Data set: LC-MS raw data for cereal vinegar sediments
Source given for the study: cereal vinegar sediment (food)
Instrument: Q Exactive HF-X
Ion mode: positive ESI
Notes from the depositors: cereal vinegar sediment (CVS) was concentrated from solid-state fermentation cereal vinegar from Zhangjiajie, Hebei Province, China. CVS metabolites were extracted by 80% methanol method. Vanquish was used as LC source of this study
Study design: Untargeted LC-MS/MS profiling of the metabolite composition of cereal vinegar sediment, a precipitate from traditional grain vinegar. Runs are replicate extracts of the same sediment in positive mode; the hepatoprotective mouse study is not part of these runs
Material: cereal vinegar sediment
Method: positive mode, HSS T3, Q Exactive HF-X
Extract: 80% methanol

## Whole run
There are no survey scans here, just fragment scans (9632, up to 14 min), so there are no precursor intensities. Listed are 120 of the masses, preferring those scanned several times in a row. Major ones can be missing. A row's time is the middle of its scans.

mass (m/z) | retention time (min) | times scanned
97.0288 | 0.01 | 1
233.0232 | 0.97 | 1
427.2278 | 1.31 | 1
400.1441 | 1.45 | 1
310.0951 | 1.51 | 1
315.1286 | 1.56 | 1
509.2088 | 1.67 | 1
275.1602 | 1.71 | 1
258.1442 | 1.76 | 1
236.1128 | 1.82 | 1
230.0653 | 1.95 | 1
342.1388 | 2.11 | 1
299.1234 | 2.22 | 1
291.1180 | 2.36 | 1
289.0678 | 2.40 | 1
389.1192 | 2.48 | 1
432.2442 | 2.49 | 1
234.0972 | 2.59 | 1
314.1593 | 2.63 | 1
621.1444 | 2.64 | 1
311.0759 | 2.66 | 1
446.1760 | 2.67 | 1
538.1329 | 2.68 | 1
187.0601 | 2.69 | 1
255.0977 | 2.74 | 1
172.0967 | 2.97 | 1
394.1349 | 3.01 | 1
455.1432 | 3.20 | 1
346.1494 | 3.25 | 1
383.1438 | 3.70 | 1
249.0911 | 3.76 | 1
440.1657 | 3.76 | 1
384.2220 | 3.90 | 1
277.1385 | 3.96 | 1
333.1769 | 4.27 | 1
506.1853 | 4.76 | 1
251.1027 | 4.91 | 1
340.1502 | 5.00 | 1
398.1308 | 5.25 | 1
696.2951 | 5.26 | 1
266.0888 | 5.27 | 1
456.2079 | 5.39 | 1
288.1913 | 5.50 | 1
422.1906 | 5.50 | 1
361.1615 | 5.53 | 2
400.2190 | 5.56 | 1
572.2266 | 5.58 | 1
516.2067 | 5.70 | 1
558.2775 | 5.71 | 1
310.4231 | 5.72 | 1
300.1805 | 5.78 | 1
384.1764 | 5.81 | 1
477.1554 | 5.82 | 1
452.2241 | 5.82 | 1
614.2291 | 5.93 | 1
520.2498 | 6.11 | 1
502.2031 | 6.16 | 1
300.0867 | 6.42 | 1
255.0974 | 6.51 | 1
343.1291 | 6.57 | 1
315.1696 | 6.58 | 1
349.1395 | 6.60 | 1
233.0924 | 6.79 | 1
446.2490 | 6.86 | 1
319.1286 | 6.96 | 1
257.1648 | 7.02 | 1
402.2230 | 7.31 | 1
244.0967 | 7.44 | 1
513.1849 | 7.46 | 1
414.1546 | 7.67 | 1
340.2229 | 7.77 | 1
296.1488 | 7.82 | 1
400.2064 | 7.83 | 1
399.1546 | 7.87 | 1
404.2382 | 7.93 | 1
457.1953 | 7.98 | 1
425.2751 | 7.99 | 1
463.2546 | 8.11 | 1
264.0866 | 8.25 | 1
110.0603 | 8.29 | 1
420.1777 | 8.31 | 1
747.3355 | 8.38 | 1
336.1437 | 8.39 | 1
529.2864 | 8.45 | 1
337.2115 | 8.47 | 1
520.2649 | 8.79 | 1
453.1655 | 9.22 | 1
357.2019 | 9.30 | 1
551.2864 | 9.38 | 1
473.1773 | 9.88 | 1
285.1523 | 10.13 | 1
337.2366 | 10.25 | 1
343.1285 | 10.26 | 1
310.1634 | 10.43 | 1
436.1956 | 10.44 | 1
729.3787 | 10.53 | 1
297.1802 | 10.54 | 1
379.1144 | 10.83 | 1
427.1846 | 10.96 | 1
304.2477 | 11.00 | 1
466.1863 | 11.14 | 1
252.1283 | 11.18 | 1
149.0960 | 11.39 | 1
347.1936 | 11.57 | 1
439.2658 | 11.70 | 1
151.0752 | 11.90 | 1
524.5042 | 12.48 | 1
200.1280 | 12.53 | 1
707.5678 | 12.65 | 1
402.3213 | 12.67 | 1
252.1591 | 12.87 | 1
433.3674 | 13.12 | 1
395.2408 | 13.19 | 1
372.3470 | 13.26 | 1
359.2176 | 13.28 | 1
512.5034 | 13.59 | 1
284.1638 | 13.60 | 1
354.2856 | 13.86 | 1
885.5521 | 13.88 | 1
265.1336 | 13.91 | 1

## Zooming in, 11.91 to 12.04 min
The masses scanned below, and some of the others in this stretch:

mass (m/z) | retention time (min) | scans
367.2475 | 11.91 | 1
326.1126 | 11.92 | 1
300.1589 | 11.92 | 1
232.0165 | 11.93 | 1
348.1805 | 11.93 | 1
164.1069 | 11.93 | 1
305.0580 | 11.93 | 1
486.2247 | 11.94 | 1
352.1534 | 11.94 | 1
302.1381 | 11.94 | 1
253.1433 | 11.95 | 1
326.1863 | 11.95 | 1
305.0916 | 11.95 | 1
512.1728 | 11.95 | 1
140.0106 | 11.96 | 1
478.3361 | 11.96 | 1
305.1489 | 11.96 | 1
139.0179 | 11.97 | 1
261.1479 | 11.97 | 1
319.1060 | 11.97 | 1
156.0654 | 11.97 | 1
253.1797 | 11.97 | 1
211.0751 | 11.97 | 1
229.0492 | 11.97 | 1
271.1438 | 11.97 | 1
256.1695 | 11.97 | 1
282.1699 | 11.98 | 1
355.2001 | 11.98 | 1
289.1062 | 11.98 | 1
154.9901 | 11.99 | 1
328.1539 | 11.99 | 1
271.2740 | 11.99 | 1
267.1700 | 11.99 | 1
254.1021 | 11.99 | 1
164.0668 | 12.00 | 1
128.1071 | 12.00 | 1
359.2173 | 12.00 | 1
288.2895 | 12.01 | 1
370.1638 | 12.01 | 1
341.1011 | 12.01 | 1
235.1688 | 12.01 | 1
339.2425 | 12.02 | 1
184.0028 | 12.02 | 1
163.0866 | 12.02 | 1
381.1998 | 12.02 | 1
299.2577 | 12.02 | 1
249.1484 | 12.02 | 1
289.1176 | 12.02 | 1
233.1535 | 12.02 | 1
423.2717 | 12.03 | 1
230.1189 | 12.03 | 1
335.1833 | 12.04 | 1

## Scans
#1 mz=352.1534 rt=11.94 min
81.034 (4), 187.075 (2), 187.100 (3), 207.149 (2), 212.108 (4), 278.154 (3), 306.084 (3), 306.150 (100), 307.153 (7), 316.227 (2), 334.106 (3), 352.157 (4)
Mass differences fit CH2O2 to 306.150. Formula candidates: C21H22NO4+ 0.66; C13H26N3O6S+ 0.16. Top candidate: [M+H]+ of C21H21NO4. Assuming C21H22NO4+: assigned ions: 306.150 C20H20NO2+, 212.108 C14H14NO+, 81.034 C5H5O+. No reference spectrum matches.

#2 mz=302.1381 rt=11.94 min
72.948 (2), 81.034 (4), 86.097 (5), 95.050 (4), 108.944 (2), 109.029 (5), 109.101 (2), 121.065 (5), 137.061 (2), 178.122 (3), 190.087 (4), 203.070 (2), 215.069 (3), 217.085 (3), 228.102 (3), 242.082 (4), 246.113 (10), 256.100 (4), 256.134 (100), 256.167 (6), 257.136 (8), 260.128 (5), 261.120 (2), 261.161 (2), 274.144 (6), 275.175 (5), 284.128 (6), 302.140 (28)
Composition C17H20NO4+; not identified further. (p = 0.99).
Annotated peaks:
  302.140 C17H20NO4+ (precursor)
  274.144 C16H20NO3+
  256.134 C16H18NO2+
  246.113 C14H16NO3+
  121.065 C8H9O+
  109.029 C6H5O2+
  95.050 C6H7O+
  86.097 C5H12N+
  81.034 C5H5O+
Structure candidates for C17H19NO4 [M+H]+, most likely first:
  3-(4-nitrophenyl)adamantane-1-carboxylic acid, O=C(O)C12CC3CC(C1)CC(c1ccc([N+](=O)[O-])cc1)(C3)C2 (0.05)
  O=C(O)C(Cc1ccccc1)N1C(=O)C2CCCCC2C1=O (0.05)
  not listed (0.90)

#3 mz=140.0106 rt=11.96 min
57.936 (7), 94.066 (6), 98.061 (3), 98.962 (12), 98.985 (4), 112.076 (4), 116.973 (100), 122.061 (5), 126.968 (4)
Likely inorganic or metal-containing ion. (p = 0.80)

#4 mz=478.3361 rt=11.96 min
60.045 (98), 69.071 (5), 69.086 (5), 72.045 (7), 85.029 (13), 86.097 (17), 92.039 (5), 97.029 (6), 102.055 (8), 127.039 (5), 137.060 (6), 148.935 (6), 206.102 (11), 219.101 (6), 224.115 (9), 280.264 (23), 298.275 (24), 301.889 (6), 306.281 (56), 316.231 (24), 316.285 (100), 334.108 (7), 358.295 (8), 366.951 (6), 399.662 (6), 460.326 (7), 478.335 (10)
Tentatively the lipid HexCer 18:0;O2 (C24H47NO8, [M+H]+). (p = 0.59).
Annotated peaks:
  478.335 C24H48NO8+ (precursor)
  316.285 C18H38NO3+
  298.275 C18H36NO2+
  280.264 C18H34NO+
  137.060 C8H9O2+
  127.039 C6H7O3+
  102.055 C4H8NO2+
  97.029 C5H5O2+
  86.097 C5H12N+
  85.029 C4H5O2+
  72.045 C3H6NO+
  69.071 C5H9+
  60.045 C2H6NO+

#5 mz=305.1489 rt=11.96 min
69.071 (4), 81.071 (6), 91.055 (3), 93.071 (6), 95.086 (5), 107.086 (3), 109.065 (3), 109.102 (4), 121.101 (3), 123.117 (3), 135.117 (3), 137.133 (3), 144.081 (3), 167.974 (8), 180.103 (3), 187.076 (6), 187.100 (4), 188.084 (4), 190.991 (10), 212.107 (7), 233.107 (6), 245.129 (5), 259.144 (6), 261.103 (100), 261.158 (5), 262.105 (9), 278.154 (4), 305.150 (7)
Small ions: 95.086 C7H11+, 93.071 C7H9+, 81.071 C6H9+. No formula scored well. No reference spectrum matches.

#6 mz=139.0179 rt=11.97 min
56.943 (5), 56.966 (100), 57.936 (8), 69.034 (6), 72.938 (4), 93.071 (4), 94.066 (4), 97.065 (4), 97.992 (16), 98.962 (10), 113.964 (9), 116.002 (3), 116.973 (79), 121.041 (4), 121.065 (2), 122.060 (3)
Likely inorganic or metal-containing ion. (p = 0.80)

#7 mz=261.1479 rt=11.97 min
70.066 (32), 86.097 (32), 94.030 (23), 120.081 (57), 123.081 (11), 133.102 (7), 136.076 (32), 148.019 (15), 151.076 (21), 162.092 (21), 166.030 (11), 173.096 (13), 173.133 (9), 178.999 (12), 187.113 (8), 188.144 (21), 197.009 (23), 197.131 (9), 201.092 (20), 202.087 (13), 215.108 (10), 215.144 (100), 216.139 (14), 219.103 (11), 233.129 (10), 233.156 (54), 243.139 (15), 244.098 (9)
Mass differences fit H2O to 243.139, C3H6 to 219.103, CH2O2 to 215.144, C2H6O to 215.108. Small ions: 173.133 C13H17+, 151.076 C9H11O2+, 133.102 C10H13+, 123.081 C8H11O+, 86.097 C5H12N+, 70.066 C4H8N+. Often a marker: 70.066 (proline immonium); isomers are possible. No formula scored well. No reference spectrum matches.

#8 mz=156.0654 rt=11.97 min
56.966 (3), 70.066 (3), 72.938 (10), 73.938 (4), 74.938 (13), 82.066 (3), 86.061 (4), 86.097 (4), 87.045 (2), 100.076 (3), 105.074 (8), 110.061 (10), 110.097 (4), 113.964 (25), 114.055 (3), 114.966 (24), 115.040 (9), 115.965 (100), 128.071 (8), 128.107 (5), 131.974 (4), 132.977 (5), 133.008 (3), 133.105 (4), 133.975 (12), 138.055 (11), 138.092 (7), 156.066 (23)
Tentative composition C7H10NO3+. This spectrum alone may not be enough to confirm it. Some main peaks are unassigned, so the spectrum may be mixed.

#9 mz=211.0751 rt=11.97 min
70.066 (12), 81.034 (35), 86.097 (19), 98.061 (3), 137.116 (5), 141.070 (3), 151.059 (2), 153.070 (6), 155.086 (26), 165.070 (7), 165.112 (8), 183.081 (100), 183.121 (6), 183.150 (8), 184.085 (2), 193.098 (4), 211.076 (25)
Mass differences fit CO to 183.081. Small ions: 155.086 C12H11+, 86.097 C5H12N+, 81.034 C5H5O+, 70.066 C4H8N+. Often a marker: 86.097 (leucine or isoleucine immonium); isomers are possible. No formula scored well. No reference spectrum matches.

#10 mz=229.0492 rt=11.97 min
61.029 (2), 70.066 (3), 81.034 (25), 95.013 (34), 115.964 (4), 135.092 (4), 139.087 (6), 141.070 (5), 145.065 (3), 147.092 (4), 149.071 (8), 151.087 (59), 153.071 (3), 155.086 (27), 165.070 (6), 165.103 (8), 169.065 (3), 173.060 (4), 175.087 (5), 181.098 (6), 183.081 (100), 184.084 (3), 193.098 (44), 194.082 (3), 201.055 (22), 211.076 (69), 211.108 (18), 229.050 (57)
Mass differences fit CO to 201.055. Small ions: 95.013 C5H3O2+, 81.034 C5H5O+. No formula scored well. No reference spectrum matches.

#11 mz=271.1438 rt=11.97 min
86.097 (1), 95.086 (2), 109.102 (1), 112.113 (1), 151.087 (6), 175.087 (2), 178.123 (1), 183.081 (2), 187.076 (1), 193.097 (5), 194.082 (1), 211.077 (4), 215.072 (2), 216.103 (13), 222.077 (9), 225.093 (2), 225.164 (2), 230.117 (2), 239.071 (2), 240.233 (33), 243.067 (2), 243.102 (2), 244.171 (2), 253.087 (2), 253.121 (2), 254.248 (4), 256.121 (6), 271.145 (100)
Mass differences fit C6H6 to 193.097. Small ions: 151.087 C8H11N2O+, 95.086 C7H11+. No formula scored well. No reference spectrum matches.

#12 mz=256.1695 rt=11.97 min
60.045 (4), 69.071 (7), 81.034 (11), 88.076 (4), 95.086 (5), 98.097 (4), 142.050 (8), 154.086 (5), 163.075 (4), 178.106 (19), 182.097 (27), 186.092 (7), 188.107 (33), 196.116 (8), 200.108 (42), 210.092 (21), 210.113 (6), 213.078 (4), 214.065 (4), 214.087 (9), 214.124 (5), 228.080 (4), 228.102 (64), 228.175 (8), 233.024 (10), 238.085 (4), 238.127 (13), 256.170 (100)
Tentative composition C17H22NO+.

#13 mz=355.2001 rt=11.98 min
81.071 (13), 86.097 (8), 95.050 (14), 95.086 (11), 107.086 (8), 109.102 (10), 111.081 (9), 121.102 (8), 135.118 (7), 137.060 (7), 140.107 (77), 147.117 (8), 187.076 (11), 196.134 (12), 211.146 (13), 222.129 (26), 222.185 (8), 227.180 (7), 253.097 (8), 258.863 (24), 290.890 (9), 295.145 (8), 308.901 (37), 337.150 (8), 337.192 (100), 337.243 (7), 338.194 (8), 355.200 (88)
Mass differences fit H2O to 337.192. Small ions: 147.117 C11H15+, 140.107 C8H14NO+, 135.118 C10H15+, 121.102 C9H13+, 111.081 C7H11O+, 109.102 C8H13+, 107.086 C8H11+, 95.086 C7H11+, 95.050 C6H7O+, 86.097 C5H12N+, 81.071 C6H9+. No formula scored well. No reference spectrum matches.

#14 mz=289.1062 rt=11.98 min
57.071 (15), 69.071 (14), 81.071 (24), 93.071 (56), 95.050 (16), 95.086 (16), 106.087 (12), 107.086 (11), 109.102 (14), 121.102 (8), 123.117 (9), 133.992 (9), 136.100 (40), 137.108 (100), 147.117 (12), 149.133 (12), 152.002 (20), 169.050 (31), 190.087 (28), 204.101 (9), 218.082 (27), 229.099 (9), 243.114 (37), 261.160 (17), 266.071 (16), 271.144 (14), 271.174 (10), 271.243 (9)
Small ions: 169.050 C8H9O4+, 149.133 C11H17+, 137.108 C8H13N2+, 123.117 C9H15+, 121.102 C9H13+, 109.102 C8H13+, 107.086 C8H11+, 106.087 C4H12NO2+, 95.086 C7H11+, 95.050 C6H7O+, 93.071 C7H9+, 81.071 C6H9+, 69.071 C5H9+. No formula scored well. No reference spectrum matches.

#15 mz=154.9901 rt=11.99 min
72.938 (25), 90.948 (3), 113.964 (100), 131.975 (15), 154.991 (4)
Likely inorganic or metal-containing ion. (p = 0.80)

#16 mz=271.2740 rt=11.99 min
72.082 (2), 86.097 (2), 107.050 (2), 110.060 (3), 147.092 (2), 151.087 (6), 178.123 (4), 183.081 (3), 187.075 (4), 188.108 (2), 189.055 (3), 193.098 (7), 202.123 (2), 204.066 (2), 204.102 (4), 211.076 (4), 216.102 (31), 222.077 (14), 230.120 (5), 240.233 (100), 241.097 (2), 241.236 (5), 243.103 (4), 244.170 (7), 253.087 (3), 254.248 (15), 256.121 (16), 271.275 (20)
C16H35N2O+; most likely C16H34N2O as [M+H]+. No structure assigned. (p = 0.84).
Annotated peaks:
  271.275 C16H35N2O+ (precursor)
  254.248 C16H32NO+
  240.233 C15H30NO+

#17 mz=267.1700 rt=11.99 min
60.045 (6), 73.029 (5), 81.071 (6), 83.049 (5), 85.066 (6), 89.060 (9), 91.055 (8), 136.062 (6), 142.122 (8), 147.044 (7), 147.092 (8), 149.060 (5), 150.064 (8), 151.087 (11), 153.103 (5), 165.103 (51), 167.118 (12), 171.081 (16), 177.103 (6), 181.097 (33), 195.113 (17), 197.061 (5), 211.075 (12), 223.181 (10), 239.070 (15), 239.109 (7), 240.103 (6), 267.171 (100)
Tentative composition C14H23N2O3+. This spectrum alone may not be enough to confirm it. (p = 0.76).
Annotated peaks:
  267.171 C14H23N2O3+ (precursor)
  223.181 C13H23N2O+
  195.113 C10H15N2O2+
  181.097 C9H13N2O2+
  177.103 C10H13N2O+
  171.081 C12H11O+
  167.118 C9H15N2O+
  165.103 C9H13N2O+
  153.103 C8H13N2O+
  151.087 C8H11N2O+
  149.060 C9H9O2+
  147.092 C9H11N2+
  142.122 C8H16NO+
  91.055 C7H7+
  85.066 C5H9O+
  83.049 C5H7O+
  81.071 C6H9+
  73.029 C3H5O2+
  60.045 C2H6NO+

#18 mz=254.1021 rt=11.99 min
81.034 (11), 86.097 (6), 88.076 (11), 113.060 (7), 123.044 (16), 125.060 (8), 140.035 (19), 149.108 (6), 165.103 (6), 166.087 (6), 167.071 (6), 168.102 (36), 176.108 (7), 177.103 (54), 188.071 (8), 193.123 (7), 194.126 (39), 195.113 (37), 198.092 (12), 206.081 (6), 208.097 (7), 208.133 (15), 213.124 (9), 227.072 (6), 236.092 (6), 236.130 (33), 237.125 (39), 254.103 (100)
Tentative composition C12H16NO5+. This ion alone may not settle the call.

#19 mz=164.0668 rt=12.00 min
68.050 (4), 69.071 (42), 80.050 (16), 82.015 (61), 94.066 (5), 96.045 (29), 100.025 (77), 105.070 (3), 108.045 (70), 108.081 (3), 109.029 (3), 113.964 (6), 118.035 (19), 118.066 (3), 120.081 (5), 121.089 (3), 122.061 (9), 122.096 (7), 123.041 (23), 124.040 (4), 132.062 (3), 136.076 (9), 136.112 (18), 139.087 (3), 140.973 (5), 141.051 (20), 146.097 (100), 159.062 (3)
Small ions: 96.045 C5H6NO+. No formula scored well. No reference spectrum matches.

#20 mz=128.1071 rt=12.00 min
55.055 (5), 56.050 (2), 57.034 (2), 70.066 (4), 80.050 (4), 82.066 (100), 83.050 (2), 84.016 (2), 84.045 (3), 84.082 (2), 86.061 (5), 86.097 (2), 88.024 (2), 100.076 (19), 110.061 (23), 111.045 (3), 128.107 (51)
Composition C7H14NO+; not identified further. (p = 1.00).
Annotated peaks:
  128.107 C7H14NO+ (precursor)
  100.076 C5H10NO+
  86.061 C4H8NO+
  82.066 C5H8N+
  55.055 C4H7+

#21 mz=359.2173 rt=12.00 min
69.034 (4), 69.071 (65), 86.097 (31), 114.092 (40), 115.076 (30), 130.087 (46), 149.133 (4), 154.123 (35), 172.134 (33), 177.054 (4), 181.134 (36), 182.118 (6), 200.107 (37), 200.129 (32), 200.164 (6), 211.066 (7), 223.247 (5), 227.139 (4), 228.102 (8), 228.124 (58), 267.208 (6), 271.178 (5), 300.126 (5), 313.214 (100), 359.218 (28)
C17H31N2O6+; most likely C17H30N2O6 as [M+H]+. No structure assigned. (p = 0.86).
Annotated peaks:
  359.218 C17H31N2O6+ (precursor)
  313.214 C16H29N2O4+
  267.208 C15H27N2O2+
  228.124 C11H18NO4+
  228.102 C14H14NO2+
  227.139 C11H19N2O3+
  200.129 C10H18NO3+
  182.118 C10H16NO2+
  181.134 C10H17N2O+
  172.134 C9H18NO2+
  154.123 C9H16NO+
  149.133 C11H17+
  130.087 C6H12NO2+
  115.076 C6H11O2+
  114.092 C6H12NO+
  86.097 C5H12N+
  69.071 C5H9+
  69.034 C4H5O+

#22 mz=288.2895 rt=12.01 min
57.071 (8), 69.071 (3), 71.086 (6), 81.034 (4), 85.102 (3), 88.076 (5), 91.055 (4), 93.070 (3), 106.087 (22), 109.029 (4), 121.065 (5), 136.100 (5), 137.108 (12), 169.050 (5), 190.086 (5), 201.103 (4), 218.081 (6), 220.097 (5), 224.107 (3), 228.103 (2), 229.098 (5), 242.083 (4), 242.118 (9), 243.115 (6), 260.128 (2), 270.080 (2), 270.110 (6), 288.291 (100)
Composition C17H38NO2+; not identified further.

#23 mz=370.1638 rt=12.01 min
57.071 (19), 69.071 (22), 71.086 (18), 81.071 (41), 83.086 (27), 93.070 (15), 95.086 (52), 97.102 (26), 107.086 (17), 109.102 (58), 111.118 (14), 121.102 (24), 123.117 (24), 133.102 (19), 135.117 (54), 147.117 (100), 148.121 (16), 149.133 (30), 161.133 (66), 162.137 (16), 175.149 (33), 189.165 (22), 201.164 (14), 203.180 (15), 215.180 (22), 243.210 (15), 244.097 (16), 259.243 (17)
Small ions: 161.133 C12H17+, 149.133 C11H17+, 147.117 C11H15+, 135.117 C10H15+, 133.102 C10H13+, 123.117 C9H15+, 121.102 C9H13+, 111.118 C8H15+, 109.102 C8H13+, 107.086 C8H11+, 97.102 C7H13+, 95.086 C7H11+, 93.070 C7H9+, 83.086 C6H11+, 81.071 C6H9+, 71.086 C5H11+. Formula candidates: C21H24NO5+ 0.30. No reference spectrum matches.

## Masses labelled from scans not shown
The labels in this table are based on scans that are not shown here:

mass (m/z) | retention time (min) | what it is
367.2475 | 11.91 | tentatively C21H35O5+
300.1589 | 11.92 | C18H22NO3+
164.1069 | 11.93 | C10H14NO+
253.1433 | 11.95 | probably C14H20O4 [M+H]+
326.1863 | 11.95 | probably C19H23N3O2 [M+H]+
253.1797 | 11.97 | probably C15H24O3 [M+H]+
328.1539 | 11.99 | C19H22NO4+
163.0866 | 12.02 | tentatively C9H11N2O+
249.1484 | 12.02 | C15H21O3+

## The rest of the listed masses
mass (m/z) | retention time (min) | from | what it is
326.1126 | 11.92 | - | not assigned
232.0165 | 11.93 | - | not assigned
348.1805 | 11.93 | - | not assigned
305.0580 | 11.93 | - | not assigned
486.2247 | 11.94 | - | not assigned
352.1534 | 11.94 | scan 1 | not assigned
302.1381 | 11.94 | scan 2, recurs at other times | C17H20NO4+ (perhaps background, or a peak's tail)
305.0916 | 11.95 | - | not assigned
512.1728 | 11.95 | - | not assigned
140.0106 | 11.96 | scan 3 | probably an inorganic or metal-containing ion
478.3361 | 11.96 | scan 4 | tentatively HexCer 18:0;O2, C24H47NO8 [M+H]+
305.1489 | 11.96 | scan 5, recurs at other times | not assigned (perhaps background, or a peak's tail)
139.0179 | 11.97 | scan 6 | probably an inorganic or metal-containing ion
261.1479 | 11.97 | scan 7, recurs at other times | not assigned (perhaps background, or a peak's tail)
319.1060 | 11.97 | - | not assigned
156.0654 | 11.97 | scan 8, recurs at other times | tentatively C7H10NO3+ (the spectrum may be mixed) (perhaps background, or a peak's tail)
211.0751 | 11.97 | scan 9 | not assigned
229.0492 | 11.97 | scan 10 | not assigned
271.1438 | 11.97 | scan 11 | not assigned
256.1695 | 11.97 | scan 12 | tentatively C17H22NO+
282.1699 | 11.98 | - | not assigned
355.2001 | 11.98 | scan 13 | not assigned
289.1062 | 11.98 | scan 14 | not assigned
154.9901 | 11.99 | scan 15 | probably an inorganic or metal-containing ion
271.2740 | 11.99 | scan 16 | probably C16H34N2O [M+H]+
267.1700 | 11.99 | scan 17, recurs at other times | tentatively C14H23N2O3+ (perhaps background, or a peak's tail)
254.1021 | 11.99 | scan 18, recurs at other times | tentatively C12H16NO5+ (perhaps background, or a peak's tail)
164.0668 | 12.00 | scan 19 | not assigned
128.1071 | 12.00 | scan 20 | C7H14NO+
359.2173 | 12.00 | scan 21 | probably C17H30N2O6 [M+H]+
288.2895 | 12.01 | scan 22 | probably C17H38NO2+
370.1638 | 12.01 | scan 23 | not assigned
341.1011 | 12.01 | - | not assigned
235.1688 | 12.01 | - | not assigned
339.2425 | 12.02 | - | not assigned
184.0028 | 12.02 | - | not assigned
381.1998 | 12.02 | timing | probably [M+Na]+ of the molecule that gives 359.2173 (C17H30N2O6)
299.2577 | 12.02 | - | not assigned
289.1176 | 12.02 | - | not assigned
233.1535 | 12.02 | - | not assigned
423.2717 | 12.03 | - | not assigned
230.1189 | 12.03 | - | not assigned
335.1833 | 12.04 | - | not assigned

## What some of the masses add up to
- At 12.00 min, 2 masses probably come from one molecule, C17H30N2O6: 359.2173 [M+H]+ and 381.1998 [M+Na]+.